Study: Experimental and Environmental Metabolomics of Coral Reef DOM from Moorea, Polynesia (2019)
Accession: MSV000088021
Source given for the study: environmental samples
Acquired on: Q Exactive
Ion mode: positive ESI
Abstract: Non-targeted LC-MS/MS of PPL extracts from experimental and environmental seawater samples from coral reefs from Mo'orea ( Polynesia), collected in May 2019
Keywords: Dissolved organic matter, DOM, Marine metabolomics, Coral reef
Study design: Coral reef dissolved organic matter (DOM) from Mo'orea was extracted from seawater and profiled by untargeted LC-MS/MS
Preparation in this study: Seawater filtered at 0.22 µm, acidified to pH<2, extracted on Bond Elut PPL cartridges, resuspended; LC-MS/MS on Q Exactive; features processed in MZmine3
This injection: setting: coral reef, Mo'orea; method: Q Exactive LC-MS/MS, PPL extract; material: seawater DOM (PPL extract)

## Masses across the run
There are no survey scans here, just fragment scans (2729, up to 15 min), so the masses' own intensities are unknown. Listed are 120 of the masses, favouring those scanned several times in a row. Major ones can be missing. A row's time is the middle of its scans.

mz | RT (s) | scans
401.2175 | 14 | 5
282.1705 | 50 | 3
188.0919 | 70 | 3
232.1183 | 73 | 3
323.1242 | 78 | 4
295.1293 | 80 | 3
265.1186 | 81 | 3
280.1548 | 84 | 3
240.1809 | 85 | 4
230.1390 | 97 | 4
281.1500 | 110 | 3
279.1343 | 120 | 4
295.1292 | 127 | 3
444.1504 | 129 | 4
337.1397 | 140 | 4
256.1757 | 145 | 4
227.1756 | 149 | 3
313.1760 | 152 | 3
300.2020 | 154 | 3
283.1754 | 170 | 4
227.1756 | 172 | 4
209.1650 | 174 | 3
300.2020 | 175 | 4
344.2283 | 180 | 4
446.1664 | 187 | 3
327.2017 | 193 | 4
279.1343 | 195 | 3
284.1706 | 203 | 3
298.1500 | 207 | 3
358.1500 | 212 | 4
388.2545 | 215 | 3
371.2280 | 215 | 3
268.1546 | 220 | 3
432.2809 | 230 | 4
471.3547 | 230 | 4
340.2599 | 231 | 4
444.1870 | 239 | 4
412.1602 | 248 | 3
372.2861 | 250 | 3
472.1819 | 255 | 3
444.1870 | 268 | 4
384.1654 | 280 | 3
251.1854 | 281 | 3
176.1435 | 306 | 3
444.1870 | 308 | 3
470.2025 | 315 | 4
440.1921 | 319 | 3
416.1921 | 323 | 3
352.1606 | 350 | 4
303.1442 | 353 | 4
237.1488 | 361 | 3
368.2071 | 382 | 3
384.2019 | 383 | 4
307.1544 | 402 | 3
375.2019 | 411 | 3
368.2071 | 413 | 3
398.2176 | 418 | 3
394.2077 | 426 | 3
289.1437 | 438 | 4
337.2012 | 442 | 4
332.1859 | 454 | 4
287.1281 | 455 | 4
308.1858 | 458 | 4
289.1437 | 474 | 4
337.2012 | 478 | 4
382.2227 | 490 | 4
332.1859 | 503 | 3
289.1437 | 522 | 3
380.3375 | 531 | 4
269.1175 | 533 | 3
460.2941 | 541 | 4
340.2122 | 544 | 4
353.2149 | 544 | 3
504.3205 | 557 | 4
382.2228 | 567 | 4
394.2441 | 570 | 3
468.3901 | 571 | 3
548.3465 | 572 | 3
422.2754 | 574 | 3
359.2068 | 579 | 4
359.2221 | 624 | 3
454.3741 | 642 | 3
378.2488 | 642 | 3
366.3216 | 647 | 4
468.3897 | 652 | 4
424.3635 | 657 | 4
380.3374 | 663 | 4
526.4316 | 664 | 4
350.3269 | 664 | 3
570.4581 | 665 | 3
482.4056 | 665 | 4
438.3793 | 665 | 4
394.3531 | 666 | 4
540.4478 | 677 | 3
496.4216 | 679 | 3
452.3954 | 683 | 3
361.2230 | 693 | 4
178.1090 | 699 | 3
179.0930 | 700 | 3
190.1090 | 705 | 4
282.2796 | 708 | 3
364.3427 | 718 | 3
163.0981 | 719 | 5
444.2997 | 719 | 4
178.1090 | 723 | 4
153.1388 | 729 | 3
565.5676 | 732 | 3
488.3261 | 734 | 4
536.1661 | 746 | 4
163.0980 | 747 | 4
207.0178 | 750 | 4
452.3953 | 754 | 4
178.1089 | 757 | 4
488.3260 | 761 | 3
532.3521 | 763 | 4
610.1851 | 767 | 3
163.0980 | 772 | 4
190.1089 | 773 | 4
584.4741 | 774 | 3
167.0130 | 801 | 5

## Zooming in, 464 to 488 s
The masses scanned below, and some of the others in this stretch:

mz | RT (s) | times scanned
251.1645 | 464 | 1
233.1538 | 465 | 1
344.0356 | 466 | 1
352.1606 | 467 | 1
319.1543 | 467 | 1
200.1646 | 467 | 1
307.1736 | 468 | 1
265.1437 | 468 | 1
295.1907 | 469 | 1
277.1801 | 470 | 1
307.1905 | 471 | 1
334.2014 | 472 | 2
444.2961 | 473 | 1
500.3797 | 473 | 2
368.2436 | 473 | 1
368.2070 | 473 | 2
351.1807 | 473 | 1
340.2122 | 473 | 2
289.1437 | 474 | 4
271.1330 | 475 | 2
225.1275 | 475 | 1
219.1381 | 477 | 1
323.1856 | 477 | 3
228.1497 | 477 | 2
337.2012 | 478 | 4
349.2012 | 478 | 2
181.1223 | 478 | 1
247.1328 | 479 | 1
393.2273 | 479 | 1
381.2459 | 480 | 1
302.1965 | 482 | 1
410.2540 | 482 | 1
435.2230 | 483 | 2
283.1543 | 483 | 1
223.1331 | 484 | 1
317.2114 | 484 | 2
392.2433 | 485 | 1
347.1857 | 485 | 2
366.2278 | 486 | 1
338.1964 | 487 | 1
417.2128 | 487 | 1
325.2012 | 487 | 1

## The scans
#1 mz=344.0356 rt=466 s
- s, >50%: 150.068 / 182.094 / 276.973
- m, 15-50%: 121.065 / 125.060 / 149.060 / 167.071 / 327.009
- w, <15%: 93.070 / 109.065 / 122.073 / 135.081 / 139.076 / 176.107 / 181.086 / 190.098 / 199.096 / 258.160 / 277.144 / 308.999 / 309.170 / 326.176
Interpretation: Losses from the precursor: NH3 to 327.009. Small ions: 125.060 C7H9O2+, 121.065 C8H9O+, 109.065 C7H9O+, 93.070 C7H9+. No formula scored well. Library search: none.

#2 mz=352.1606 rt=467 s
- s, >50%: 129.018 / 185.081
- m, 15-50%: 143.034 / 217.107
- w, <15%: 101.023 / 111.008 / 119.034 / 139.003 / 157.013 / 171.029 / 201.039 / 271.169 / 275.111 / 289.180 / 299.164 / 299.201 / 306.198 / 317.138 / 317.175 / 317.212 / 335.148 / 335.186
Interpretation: [M+NH4]+ of C14H22O9; a weak lead is CCCCOC(=O)COC(=O)CC(O)(CC(=O)OC)C(=O)OC or something close to it. (p = 0.53).
Annotated peaks:
  101.023 C4H5O3+
  111.008 C5H3O3+
  119.034 C4H7O4+
  129.018 C5H5O4+
  143.034 C6H7O4+
  185.081 C9H13O4+
  217.107 C10H17O5+

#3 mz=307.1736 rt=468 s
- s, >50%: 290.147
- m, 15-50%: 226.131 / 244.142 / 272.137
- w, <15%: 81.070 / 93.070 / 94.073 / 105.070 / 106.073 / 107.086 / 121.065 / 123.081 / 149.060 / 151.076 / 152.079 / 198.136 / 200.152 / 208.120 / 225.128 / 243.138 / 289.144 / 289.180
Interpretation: Best ion formula, uncertain: C17H24NO4+. The selected precursor is its M+1 isotope peak.

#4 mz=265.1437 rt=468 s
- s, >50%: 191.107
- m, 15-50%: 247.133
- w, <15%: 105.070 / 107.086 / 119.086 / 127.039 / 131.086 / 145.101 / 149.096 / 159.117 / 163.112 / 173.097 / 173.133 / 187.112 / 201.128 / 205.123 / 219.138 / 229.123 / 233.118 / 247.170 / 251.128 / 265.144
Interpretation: The ion is C15H21O4+. (p = 1.00).
Annotated peaks:
  105.070 C8H9+
  107.086 C8H11+
  119.086 C9H11+
  127.039 C6H7O3+
  131.086 C10H11+
  145.101 C11H13+
  149.096 C10H13O+
  159.117 C12H15+
  163.112 C11H15O+
  173.097 C12H13O+
  173.133 C13H17+
  187.112 C13H15O+
  191.107 C12H15O2+
  201.128 C14H17O+
  205.123 C13H17O2+
  219.138 C14H19O2+
  229.123 C15H17O2+
  233.118 C14H17O3+
  247.133 C15H19O3+
  251.128 C14H19O4+
  265.144 C15H21O4+ (precursor)

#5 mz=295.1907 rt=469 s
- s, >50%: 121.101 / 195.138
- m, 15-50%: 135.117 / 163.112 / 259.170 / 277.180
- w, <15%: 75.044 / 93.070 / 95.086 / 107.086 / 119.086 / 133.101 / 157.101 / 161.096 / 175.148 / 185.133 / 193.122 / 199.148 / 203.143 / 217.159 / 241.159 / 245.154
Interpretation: C17H27O4+; most likely C17H26O4 as [M+H]+. No structure assigned. (p = 0.94).
Annotated peaks:
  75.044 C3H7O2+
  93.070 C7H9+
  95.086 C7H11+
  107.086 C8H11+
  119.086 C9H11+
  121.101 C9H13+
  133.101 C10H13+
  135.117 C10H15+
  157.101 C12H13+
  161.096 C11H13O+
  163.112 C11H15O+
  175.148 C13H19+
  185.133 C14H17+
  193.122 C12H17O2+
  195.138 C12H19O2+
  199.148 C15H19+
  203.143 C14H19O+
  217.159 C15H21O+
  241.159 C17H21O+
  245.154 C16H21O2+
  259.170 C17H23O2+
  277.180 C17H25O3+

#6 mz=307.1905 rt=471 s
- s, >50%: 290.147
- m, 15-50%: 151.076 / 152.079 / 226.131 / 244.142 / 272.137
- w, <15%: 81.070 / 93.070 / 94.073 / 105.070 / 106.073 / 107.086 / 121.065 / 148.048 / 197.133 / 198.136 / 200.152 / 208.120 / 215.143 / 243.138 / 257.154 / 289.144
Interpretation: The ion is C18H27O4+. A better scan would help confirm this. Much of the strong signal is not assigned to this ion.

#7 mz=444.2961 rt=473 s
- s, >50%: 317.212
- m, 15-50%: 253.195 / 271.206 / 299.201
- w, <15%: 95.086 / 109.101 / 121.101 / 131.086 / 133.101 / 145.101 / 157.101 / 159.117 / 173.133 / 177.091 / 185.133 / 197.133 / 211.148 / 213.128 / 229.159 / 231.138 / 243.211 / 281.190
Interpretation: C23H42NO7+; most likely C23H38O7 as [M+NH4]+. No structure assigned. (p = 0.88).
Annotated peaks:
  95.086 C7H11+
  109.101 C8H13+
  121.101 C9H13+
  131.086 C10H11+
  133.101 C10H13+
  145.101 C11H13+
  157.101 C12H13+
  159.117 C12H15+
  173.133 C13H17+
  177.091 C11H13O2+
  185.133 C14H17+
  197.133 C15H17+
  211.148 C16H19+
  213.128 C15H17O+
  229.159 C16H21O+
  231.138 C15H19O2+
  243.211 C18H27+
  281.190 C20H25O+
  299.201 C20H27O2+
  317.212 C20H29O3+

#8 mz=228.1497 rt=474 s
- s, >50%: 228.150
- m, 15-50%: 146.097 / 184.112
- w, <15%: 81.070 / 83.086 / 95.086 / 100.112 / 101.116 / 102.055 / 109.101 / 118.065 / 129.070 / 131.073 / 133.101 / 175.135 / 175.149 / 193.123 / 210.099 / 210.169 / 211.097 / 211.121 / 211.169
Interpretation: The ion is C14H18N3+. (p = 0.93).
Annotated peaks:
  81.070 C6H9+
  83.086 C6H11+
  95.086 C7H11+
  100.112 C6H14N+
  109.101 C8H13+
  118.065 C8H8N+
  129.070 C10H9+
  133.101 C10H13+
  146.097 C10H12N+
  175.135 C12H17N+•
  184.112 C13H14N+
  228.150 C14H18N3+ (precursor)

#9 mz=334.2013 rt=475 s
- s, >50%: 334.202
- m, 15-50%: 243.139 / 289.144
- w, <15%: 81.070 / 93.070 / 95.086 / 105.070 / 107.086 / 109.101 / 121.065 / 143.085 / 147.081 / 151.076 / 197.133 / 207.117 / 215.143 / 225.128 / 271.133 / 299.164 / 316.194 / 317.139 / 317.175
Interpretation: The ion is C19H28NO4+. (p = 0.99).
Annotated peaks:
  81.070 C6H9+
  93.070 C7H9+
  95.086 C7H11+
  105.070 C8H9+
  107.086 C8H11+
  109.101 C8H13+
  121.065 C8H9O+
  143.085 C11H11+
  147.081 C10H11O+
  151.076 C9H11O2+
  197.133 C15H17+
  207.117 C16H15+
  215.143 C15H19O+
  225.128 C16H17O+
  243.139 C16H19O2+
  271.133 C17H19O3+
  289.144 C17H21O4+
  299.164 C19H23O3+
  317.175 C19H25O4+
  334.202 C19H28NO4+ (precursor)

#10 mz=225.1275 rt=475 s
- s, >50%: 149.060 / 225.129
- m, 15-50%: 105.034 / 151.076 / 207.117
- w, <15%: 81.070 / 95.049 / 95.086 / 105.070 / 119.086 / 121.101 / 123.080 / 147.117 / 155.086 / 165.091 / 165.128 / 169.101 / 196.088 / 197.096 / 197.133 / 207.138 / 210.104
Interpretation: The ion is C16H17O+. Another ion of the same compound would help confirm this.

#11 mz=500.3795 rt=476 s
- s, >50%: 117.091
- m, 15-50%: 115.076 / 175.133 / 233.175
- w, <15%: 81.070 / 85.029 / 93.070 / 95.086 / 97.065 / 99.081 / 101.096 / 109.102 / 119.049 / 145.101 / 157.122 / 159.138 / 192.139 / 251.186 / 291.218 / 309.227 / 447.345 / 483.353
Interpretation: [M+NH4]+ of C24H50O9, probably PPG (8), CC(O)COC(C)COC(C)COC(C)COC(C)COC(C)COC(C)COC(C)CO. (p = 0.77).
Annotated peaks:
  99.081 C6H11O+
  115.076 C6H11O2+
  117.091 C6H13O2+
  175.133 C9H19O3+
  192.139 C12H18NO+
  233.175 C12H25O4+
  483.353 C24H51O9+
Chance of each structure for C24H50O9 [M+NH4]+:
  PPG (8), CC(O)COC(C)COC(C)COC(C)COC(C)COC(C)COC(C)COC(C)CO (77%)
  OCCCOCCCOCCCOCCCOCCCOCCCOCCCOCCCO (5%)
  CC(O)COC(C)COC(C)COC(C)COCC(C)OCC(C)OCC(C)OCC(C)O (4%)
  none of these (14%)

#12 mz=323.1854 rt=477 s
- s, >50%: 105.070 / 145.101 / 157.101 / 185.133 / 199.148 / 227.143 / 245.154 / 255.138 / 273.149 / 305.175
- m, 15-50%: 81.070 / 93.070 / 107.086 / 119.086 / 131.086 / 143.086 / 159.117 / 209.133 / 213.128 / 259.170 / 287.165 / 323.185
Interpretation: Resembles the [M+H]+ spectrum of Verrucarol (CC1=CC2OC3CC(O)C(C)(C2(CO)CC1)C31CO1, m/z 267.1591); the precursor differs by +C3H4O. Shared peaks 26, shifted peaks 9. Ion C18H27O5+, neutral C18H26O5. The formula is firmer than the structure.
Annotated peaks:
  81.070 C6H9+
  93.070 C7H9+
  105.070 C8H9+
  107.086 C8H11+
  119.086 C9H11+
  131.086 C10H11+
  143.086 C11H11+
  145.101 C11H13+
  157.101 C12H13+
  159.117 C12H15+
  185.133 C14H17+
  213.128 C15H17O+
  227.143 C16H19O+
  245.154 C16H21O2+
  259.170 C17H23O2+
  287.165 C18H23O3+
  305.175 C18H25O4+
  323.185 C18H27O5+ (precursor)

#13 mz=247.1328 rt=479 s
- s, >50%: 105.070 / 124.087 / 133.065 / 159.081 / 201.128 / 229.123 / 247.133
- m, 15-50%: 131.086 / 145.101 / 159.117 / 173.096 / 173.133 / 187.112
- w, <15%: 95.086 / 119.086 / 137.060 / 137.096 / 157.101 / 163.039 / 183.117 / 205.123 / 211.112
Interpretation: The ion is C15H19O3+. (p = 1.00).
Annotated peaks:
  95.086 C7H11+
  105.070 C8H9+
  119.086 C9H11+
  131.086 C10H11+
  133.065 C9H9O+
  137.060 C8H9O2+
  137.096 C9H13O+
  145.101 C11H13+
  157.101 C12H13+
  159.081 C11H11O+
  159.117 C12H15+
  163.039 C9H7O3+
  173.096 C12H13O+
  173.133 C13H17+
  183.117 C14H15+
  187.112 C13H15O+
  201.128 C14H17O+
  205.123 C13H17O2+
  211.112 C15H15O+
  229.123 C15H17O2+
  247.133 C15H19O3+ (precursor)

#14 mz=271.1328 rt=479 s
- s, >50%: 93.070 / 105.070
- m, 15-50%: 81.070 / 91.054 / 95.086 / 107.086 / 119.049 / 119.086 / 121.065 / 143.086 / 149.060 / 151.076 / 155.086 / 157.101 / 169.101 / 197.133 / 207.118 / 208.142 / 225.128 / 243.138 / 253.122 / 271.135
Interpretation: The ion is C17H19O3+. (p = 1.00).
Annotated peaks:
  81.070 C6H9+
  91.054 C7H7+
  93.070 C7H9+
  95.086 C7H11+
  105.070 C8H9+
  107.086 C8H11+
  119.049 C8H7O+
  119.086 C9H11+
  121.065 C8H9O+
  143.086 C11H11+
  149.060 C9H9O2+
  151.076 C9H11O2+
  155.086 C12H11+
  157.101 C12H13+
  169.101 C13H13+
  197.133 C15H17+
  207.118 C16H15+
  225.128 C16H17O+
  243.138 C16H19O2+
  253.122 C17H17O2+
  271.135 C17H19O3+ (precursor)

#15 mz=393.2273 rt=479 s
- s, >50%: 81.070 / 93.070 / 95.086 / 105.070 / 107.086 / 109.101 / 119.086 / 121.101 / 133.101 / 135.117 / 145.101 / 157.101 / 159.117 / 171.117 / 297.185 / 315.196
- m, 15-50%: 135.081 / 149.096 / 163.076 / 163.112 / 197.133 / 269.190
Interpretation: Best ion formula, uncertain: C22H33O6+. (p = 0.81).
Annotated peaks:
  81.070 C6H9+
  93.070 C7H9+
  95.086 C7H11+
  105.070 C8H9+
  107.086 C8H11+
  109.101 C8H13+
  119.086 C9H11+
  121.101 C9H13+
  133.101 C10H13+
  135.081 C9H11O+
  135.117 C10H15+
  145.101 C11H13+
  149.096 C10H13O+
  157.101 C12H13+
  159.117 C12H15+
  163.076 C10H11O2+
  163.112 C11H15O+
  171.117 C13H15+
  197.133 C15H17+
  269.190 C19H25O+
  297.185 C20H25O2+
  315.196 C20H27O3+

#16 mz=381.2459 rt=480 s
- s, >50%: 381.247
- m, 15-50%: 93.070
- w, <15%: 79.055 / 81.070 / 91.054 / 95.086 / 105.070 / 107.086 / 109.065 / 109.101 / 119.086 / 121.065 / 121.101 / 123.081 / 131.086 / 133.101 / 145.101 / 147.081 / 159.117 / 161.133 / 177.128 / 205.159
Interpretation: Formula candidates: C22H37O3S+ 0.51. If C22H37O3S+: peaks explained: 205.159 C14H21O+, 177.128 C12H17O+, 161.133 C12H17+, 159.117 C12H15+, 147.081 C10H11O+, 145.101 C11H13+, 133.101 C10H13+, 131.086 C10H11+, 123.081 C8H11O+, 121.101 C9H13+, 121.065 C8H9O+, 119.086 C9H11+, 109.101 C8H13+, 109.065 C7H9O+, 107.086 C8H11+, 105.070 C8H9+, 95.086 C7H11+, 93.070 C7H9+, 91.054 C7H7+, 81.070 C6H9+, 79.055 C6H7+. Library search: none.

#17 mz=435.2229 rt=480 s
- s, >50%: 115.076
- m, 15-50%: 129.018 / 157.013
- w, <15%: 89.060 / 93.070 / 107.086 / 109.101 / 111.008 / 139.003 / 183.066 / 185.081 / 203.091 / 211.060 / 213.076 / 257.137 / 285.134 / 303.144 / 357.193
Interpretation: C20H35O10+; most likely C20H34O10 as [M+H]+. No structure assigned. (p = 0.96).
Annotated peaks:
  115.076 C6H11O2+
  129.018 C5H5O4+
  157.013 C6H5O5+
  185.081 C9H13O4+
  285.134 C14H21O6+

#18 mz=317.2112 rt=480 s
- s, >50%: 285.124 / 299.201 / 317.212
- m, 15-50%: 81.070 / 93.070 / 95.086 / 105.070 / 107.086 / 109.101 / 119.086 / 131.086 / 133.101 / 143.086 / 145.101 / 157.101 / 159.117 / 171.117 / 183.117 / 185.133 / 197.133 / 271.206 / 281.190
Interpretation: The ion is C20H29O3+. (p = 1.00).
Annotated peaks:
  81.070 C6H9+
  93.070 C7H9+
  95.086 C7H11+
  105.070 C8H9+
  107.086 C8H11+
  109.101 C8H13+
  119.086 C9H11+
  131.086 C10H11+
  133.101 C10H13+
  143.086 C11H11+
  145.101 C11H13+
  157.101 C12H13+
  159.117 C12H15+
  171.117 C13H15+
  183.117 C14H15+
  185.133 C14H17+
  197.133 C15H17+
  271.206 C19H27O+
  281.190 C20H25O+
  299.201 C20H27O2+
  317.212 C20H29O3+ (precursor)

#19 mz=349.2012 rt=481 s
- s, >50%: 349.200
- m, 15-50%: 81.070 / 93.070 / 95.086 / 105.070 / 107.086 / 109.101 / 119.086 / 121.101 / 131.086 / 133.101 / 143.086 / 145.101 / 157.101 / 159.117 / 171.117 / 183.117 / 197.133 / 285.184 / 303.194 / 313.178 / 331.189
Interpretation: C20H29O5+; most likely C20H28O5 as [M+H]+. No structure assigned. (p = 0.88).
Annotated peaks:
  81.070 C6H9+
  93.070 C7H9+
  95.086 C7H11+
  105.070 C8H9+
  107.086 C8H11+
  109.101 C8H13+
  119.086 C9H11+
  121.101 C9H13+
  131.086 C10H11+
  133.101 C10H13+
  143.086 C11H11+
  145.101 C11H13+
  157.101 C12H13+
  159.117 C12H15+
  171.117 C13H15+
  183.117 C14H15+
  197.133 C15H17+
  349.200 C20H29O5+ (precursor)

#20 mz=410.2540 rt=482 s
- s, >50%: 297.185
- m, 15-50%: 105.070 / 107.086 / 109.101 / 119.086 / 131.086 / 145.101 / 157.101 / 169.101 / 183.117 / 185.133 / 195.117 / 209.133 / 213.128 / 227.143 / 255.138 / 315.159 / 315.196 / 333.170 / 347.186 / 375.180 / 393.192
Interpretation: C22H36NO6+; most likely C22H32O6 as [M+NH4]+. No structure assigned. (p = 0.95).
Annotated peaks:
  105.070 C8H9+
  107.086 C8H11+
  109.101 C8H13+
  119.086 C9H11+
  131.086 C10H11+
  145.101 C11H13+
  157.101 C12H13+
  169.101 C13H13+
  183.117 C14H15+
  185.133 C14H17+
  195.117 C15H15+
  209.133 C16H17+
  213.128 C15H17O+
  297.185 C20H25O2+
  315.159 C19H23O4+
  315.196 C20H27O3+
  333.170 C19H25O5+
  347.186 C20H27O5+

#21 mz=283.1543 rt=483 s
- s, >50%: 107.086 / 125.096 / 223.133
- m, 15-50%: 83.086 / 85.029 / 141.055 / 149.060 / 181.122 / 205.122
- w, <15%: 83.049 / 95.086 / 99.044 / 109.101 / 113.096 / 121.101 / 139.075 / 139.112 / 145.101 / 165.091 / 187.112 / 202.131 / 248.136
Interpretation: C15H23O5+; most likely C15H22O5 as [M+H]+. No structure assigned. (p = 0.89).
Annotated peaks:
  83.086 C6H11+
  85.029 C4H5O2+
  107.086 C8H11+
  113.096 C7H13O+
  121.101 C9H13+
  125.096 C8H13O+
  139.075 C8H11O2+
  139.112 C9H15O+
  141.055 C7H9O3+
  145.101 C11H13+
  149.060 C9H9O2+
  165.091 C10H13O2+
  181.122 C11H17O2+
  187.112 C13H15O+
  205.122 C13H17O2+
  223.133 C13H19O3+

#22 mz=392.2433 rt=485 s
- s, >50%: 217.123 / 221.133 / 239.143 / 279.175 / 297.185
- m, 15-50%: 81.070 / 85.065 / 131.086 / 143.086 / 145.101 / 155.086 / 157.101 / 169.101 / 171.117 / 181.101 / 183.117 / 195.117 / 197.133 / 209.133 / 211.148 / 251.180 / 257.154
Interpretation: C22H34NO5+; most likely C22H30O5 as [M+NH4]+. No structure assigned. (p = 0.97).
Annotated peaks:
  81.070 C6H9+
  85.065 C5H9O+
  131.086 C10H11+
  143.086 C11H11+
  145.101 C11H13+
  155.086 C12H11+
  157.101 C12H13+
  169.101 C13H13+
  171.117 C13H15+
  181.101 C14H13+
  183.117 C14H15+
  195.117 C15H15+
  197.133 C15H17+
  209.133 C16H17+
  211.148 C16H19+
  217.123 C14H17O2+
  251.180 C19H23+
  257.154 C17H21O2+
  279.175 C20H23O+
  297.185 C20H25O2+

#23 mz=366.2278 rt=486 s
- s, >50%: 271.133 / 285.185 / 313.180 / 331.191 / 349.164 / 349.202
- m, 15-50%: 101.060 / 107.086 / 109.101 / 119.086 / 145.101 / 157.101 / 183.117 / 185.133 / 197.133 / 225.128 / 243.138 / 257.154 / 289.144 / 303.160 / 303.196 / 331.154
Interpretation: C20H32NO5+; most likely C20H28O5 as [M+NH4]+. No structure assigned. (p = 0.97).
Annotated peaks:
  101.060 C5H9O2+
  107.086 C8H11+
  109.101 C8H13+
  119.086 C9H11+
  145.101 C11H13+
  157.101 C12H13+
  183.117 C14H15+
  185.133 C14H17+
  197.133 C15H17+
  257.154 C17H21O2+
  271.133 C17H19O3+
  285.185 C19H25O2+
  289.144 C17H21O4+
  303.160 C18H23O4+
  303.196 C19H27O3+
  313.180 C20H25O3+
  331.191 C20H27O4+
  349.202 C20H29O5+

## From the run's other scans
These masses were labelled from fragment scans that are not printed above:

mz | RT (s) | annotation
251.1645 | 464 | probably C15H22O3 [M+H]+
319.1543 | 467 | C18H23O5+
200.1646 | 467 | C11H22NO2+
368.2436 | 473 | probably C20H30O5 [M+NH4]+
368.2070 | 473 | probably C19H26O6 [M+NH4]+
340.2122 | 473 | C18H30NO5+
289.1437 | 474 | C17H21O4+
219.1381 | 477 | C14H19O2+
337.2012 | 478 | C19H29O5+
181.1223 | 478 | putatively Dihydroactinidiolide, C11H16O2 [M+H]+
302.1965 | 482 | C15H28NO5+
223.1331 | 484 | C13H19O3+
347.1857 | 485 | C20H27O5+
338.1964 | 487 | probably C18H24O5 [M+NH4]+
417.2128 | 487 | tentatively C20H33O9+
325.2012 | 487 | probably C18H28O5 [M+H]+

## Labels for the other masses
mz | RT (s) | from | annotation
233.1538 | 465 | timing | probably [M+H-H2O]+ of the molecule that gives 251.1645 (C15H22O3)
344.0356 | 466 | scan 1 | unknown
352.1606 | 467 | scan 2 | tentatively CCCCOC(=O)COC(=O)CC(O)(CC(=O)OC)C(=O)OC or an isomer, C14H22O9 [M+NH4]+, usually a lab contaminant
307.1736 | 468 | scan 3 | perhaps an isotope peak of C17H24NO4+
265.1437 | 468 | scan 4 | C15H21O4+
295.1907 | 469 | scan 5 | probably C17H26O4 [M+H]+
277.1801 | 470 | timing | probably [M+H-H2O]+ of the molecule that gives 295.1907 (C17H26O4)
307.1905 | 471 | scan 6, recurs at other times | probably C18H27O4+ (the spectrum may be mixed) (perhaps background, or a peak's tail)
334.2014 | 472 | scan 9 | C19H28NO4+
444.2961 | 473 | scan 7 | probably C23H38O7 [M+NH4]+
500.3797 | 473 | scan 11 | likely PPG (8), C24H50O9 [M+NH4]+, usually a lab contaminant
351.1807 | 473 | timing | probably [M+H]+ of the molecule that gives 368.2070 (C19H26O6)
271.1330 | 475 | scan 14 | C17H19O3+
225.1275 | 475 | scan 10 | probably C16H17O+
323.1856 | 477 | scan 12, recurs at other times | probably C18H26O5 [M+H]+ (perhaps background, or a peak's tail)
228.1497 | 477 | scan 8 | C14H18N3+
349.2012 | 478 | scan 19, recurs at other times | probably C20H28O5 [M+H]+ (perhaps background, or a peak's tail)
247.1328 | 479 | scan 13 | C15H19O3+
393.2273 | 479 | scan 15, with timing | probably [M+H]+ of the molecule that gives 410.2540 (C22H32O6)
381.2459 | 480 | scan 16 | unknown
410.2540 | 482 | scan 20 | probably C22H32O6 [M+NH4]+
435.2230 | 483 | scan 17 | probably C20H34O10 [M+H]+
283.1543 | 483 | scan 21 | probably C15H22O5 [M+H]+
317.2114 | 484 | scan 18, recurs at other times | C20H29O3+ (perhaps background, or a peak's tail)
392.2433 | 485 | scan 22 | probably C22H30O5 [M+NH4]+
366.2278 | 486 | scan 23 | probably C20H28O5 [M+NH4]+

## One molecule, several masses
- At 464 s, 2 masses probably come from one molecule, C15H22O3: 251.1645 [M+H]+ and 233.1538 [M+H-H2O]+.
- At 469 s, 2 masses probably come from one molecule, C17H26O4: 295.1907 [M+H]+ and 277.1801 [M+H-H2O]+.
- At 473 s, 2 masses probably come from one molecule, C19H26O6: 368.2070 [M+NH4]+ and 351.1807 [M+H]+.
- At 482 s, 2 masses probably come from one molecule, C22H32O6: 410.2540 [M+NH4]+ and 393.2273 [M+H]+.